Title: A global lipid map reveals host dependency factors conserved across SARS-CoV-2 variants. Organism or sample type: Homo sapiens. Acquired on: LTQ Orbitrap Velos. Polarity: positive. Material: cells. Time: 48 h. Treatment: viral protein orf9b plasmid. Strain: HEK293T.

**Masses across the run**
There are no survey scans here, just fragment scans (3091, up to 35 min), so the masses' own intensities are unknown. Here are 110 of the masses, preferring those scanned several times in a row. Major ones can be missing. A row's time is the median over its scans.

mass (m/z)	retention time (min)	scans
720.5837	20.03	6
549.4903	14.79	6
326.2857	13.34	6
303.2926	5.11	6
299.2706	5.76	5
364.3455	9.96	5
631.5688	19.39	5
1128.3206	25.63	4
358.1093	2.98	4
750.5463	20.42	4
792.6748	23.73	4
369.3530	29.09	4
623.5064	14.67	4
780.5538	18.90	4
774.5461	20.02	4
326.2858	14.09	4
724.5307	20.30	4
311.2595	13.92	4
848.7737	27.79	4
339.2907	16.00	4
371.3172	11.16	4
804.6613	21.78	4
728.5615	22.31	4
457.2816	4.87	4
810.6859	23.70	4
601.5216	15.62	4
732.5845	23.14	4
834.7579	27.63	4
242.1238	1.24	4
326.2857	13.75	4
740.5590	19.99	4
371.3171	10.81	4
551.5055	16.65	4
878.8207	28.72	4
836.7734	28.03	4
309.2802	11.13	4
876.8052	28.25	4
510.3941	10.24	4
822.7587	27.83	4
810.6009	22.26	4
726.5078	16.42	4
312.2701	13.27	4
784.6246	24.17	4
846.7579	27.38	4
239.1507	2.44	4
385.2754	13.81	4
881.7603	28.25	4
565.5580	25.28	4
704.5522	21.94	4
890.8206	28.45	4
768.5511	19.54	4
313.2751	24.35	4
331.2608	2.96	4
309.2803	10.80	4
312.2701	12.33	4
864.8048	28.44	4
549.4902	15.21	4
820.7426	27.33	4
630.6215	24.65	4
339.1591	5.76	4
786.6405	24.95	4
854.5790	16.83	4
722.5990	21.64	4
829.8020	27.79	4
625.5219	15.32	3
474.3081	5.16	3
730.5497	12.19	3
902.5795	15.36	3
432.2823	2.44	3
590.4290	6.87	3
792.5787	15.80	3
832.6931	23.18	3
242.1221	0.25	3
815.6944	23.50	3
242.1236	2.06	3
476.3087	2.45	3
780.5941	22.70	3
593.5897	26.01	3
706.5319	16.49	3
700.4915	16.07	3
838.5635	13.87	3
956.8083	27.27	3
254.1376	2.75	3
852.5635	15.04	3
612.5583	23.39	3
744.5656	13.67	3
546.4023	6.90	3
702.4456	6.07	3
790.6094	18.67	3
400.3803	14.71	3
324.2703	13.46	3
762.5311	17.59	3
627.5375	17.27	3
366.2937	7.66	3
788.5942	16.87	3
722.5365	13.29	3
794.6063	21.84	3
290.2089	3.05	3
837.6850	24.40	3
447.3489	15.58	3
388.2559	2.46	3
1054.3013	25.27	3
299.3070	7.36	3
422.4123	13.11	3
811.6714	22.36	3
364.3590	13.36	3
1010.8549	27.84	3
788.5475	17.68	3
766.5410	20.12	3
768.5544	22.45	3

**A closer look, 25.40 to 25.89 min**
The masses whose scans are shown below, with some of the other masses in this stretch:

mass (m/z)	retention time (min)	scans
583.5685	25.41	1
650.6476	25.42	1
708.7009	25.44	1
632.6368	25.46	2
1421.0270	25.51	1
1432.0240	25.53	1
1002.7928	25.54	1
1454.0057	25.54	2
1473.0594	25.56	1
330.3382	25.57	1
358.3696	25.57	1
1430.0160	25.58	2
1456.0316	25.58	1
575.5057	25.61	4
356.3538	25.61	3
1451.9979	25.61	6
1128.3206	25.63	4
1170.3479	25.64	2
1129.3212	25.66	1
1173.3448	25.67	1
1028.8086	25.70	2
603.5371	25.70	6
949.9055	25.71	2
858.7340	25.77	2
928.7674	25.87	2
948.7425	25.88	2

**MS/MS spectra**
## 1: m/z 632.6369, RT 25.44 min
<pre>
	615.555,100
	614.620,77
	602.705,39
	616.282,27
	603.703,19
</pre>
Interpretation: Tentative composition C42H82NO2+. Some main peaks are unassigned, so the spectrum may be mixed.

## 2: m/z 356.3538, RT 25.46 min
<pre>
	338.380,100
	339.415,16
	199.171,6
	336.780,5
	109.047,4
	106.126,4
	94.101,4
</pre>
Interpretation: The ion is C22H46NO2+. Some main peaks are unassigned, so the spectrum may be mixed.

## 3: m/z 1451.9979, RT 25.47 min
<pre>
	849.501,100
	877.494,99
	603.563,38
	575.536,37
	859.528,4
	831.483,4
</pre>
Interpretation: Tentative composition C79H146NaO17P2+. A better scan would help confirm this. Some main peaks are unassigned, so the spectrum may be mixed.

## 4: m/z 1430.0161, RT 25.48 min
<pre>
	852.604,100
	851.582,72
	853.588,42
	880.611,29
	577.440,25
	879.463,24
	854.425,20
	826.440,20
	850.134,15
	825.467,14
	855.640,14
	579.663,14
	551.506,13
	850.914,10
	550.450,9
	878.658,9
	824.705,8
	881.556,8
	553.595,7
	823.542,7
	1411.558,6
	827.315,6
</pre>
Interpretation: Tentative composition C79H147O17P2+. This ion alone may not settle the call. Some main peaks are unassigned, so the spectrum may be mixed.

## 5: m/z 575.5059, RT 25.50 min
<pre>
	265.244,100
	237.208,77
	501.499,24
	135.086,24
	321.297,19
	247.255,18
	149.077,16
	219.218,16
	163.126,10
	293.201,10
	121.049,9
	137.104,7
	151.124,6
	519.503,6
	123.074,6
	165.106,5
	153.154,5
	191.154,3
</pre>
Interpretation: Tentative composition C37H67O4+. A better scan would help confirm this. Some main peaks are unassigned, so the spectrum may be mixed.

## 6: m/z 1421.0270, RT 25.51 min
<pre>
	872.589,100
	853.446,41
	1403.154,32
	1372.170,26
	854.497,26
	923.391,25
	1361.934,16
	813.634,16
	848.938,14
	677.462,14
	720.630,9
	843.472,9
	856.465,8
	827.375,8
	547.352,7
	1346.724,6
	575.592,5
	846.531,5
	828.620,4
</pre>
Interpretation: Tentative composition C77H148NO17P2+. A better scan would help confirm this. Some main peaks are unassigned, so the spectrum may be mixed.

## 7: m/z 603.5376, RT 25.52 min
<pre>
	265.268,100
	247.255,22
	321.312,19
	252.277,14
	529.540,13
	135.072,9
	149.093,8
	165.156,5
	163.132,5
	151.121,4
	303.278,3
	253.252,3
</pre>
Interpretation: Tentative composition C39H71O4+. A better scan would help confirm this. Some main peaks are unassigned, so the spectrum may be mixed.

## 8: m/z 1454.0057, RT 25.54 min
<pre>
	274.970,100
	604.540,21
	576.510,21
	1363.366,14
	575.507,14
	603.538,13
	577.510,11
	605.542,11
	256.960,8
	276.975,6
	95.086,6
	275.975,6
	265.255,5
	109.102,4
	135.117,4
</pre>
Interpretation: Tentative composition C79H146NaO17P2+. The selected precursor is its M+2 isotope peak.

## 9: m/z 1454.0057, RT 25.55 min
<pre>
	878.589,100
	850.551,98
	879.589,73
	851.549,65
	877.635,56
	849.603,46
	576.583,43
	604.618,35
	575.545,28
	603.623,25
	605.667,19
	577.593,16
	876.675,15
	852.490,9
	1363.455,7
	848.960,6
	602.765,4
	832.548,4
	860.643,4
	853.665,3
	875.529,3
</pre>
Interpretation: Tentative composition C79H146NaO17P2+. The selected precursor is its M+2 isotope peak.

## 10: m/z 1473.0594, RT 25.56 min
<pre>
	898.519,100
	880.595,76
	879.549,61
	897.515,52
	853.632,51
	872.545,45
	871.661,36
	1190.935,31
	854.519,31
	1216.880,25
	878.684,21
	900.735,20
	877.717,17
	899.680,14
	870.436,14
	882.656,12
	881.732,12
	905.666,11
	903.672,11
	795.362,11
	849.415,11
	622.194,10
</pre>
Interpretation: Tentative composition C81H152NO17P2+. Some main peaks are unassigned, so the spectrum may be mixed.

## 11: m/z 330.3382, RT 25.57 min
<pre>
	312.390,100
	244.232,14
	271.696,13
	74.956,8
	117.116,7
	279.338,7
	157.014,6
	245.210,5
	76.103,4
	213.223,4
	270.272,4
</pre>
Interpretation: Tentative composition C20H44NO2+. Some main peaks are unassigned, so the spectrum may be mixed.

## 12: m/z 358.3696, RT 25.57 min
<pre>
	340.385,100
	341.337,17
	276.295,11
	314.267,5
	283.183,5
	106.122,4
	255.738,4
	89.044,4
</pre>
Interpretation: Tentative composition C22H48NO2+. Some main peaks are unassigned, so the spectrum may be mixed.

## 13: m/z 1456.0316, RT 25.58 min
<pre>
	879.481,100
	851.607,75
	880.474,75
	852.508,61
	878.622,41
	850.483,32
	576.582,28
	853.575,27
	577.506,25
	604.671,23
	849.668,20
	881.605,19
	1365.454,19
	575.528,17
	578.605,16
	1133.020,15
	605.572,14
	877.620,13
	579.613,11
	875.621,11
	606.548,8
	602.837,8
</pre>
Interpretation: Tentative composition C81H149O17P2+. This ion alone may not settle the call. Some main peaks are unassigned, so the spectrum may be mixed.

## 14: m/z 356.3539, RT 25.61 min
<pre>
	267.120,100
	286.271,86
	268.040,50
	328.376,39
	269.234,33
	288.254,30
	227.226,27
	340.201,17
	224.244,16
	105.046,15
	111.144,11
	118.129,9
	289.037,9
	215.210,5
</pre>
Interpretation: C22H46NO2+; most likely C22H45NO2 as [M+H]+. No structure assigned. Some main peaks are unassigned, so the spectrum may be mixed.

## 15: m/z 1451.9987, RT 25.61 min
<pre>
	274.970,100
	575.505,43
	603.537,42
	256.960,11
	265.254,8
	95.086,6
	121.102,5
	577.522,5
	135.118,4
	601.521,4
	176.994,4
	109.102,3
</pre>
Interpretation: C79H146NaO17P2+; most likely C79H146O17P2 as [M+Na]+. No structure assigned. Estimated probability 0.79.
Peaks: m/z 95.086 C7H11+; m/z 121.102 C9H13+; m/z 135.118 C10H15+; m/z 256.960 C3H8NaO8P2+; m/z 265.254 C18H33O+; m/z 274.970 C3H10NaO9P2+

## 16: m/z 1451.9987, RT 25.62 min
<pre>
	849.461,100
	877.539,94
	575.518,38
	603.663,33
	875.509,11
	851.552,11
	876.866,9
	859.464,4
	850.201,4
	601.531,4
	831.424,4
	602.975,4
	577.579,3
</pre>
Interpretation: Tentative composition C79H146NaO17P2+. A better scan would help confirm this. Some main peaks are unassigned, so the spectrum may be mixed.

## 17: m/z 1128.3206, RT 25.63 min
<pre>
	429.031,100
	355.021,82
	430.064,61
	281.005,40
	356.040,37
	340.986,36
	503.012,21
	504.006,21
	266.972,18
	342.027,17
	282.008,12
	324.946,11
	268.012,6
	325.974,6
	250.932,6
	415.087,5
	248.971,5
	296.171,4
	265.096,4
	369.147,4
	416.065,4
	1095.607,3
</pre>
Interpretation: Likely siloxane background ion. A better scan would help confirm this. Estimated probability 0.93.

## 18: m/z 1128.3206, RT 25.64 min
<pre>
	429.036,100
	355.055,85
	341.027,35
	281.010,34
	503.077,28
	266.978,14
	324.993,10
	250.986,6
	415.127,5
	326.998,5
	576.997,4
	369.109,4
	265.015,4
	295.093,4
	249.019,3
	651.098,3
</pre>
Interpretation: Likely siloxane background ion. A better scan would help confirm this. Estimated probability 0.93.

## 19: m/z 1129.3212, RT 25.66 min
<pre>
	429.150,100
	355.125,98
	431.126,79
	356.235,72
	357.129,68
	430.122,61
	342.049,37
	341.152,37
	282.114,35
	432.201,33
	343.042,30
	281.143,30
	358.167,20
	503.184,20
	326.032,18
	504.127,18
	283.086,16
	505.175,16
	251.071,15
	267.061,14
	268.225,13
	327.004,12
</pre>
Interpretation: Likely siloxane background ion. A better scan would help confirm this. Estimated probability 0.93.

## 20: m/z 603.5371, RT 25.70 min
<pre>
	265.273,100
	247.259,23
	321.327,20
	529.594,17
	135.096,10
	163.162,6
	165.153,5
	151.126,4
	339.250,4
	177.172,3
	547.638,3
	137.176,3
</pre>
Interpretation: Tentative composition C39H71O4+. A better scan would help confirm this. Some main peaks are unassigned, so the spectrum may be mixed.

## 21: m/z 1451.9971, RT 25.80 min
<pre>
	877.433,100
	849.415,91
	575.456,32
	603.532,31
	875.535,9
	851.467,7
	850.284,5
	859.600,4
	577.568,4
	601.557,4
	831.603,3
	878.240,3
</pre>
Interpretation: Tentative composition C79H146NaO17P2+. A better scan would help confirm this. Some main peaks are unassigned, so the spectrum may be mixed.

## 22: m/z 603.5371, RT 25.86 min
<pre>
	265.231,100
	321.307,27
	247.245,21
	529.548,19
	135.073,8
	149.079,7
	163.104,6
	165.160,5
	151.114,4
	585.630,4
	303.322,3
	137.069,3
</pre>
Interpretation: Tentative composition C39H71O4+. Some main peaks are unassigned, so the spectrum may be mixed.

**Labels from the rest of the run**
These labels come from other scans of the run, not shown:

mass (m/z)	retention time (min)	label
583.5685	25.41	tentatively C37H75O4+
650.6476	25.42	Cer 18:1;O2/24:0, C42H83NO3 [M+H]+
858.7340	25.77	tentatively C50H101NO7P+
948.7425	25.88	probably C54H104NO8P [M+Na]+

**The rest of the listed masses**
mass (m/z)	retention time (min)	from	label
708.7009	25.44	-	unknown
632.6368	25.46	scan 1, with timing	probably [M+H-H2O]+ of the molecule that gives 650.6476 (Cer 18:1;O2/24:0)
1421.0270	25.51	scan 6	tentatively C77H148NO17P2+ (the spectrum may be mixed)
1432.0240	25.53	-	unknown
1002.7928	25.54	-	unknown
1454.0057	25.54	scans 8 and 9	perhaps an isotope peak of C79H146NaO17P2+
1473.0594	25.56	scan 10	tentatively C81H152NO17P2+ (the spectrum may be mixed)
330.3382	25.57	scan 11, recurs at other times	tentatively C20H44NO2+ (the spectrum may be mixed) (perhaps background, or a peak's tail)
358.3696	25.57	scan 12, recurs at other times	tentatively C22H48NO2+ (the spectrum may be mixed) (perhaps background, or a peak's tail)
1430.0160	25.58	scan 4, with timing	probably [M+H]+ of the molecule that gives 1451.9979 (C79H146O17P2)
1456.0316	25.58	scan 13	tentatively C81H149O17P2+ (the spectrum may be mixed)
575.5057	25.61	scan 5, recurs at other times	tentatively C37H67O4+ (the spectrum may be mixed) (perhaps background, or a peak's tail)
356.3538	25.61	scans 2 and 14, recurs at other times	probably C22H45NO2 [M+H]+ (the spectrum may be mixed) (perhaps background, or a peak's tail)
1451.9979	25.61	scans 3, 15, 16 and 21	probably C79H146O17P2 [M+Na]+
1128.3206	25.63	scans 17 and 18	probably a siloxane background ion
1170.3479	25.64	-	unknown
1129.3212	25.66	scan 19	probably a siloxane background ion
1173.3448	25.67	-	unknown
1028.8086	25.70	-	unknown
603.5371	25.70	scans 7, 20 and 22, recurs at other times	tentatively C39H71O4+ (the spectrum may be mixed) (perhaps background, or a peak's tail)
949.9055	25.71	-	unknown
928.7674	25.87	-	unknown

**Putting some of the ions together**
- At 25.42 min, 2 masses probably come from one molecule, Cer 18:1;O2/24:0 (C42H83NO3): 650.6476 [M+H]+ and 632.6368 [M+H-H2O]+.
- At 25.61 min, 2 masses probably come from one molecule, C79H146O17P2: 1451.9979 [M+Na]+ and 1430.0160 [M+H]+.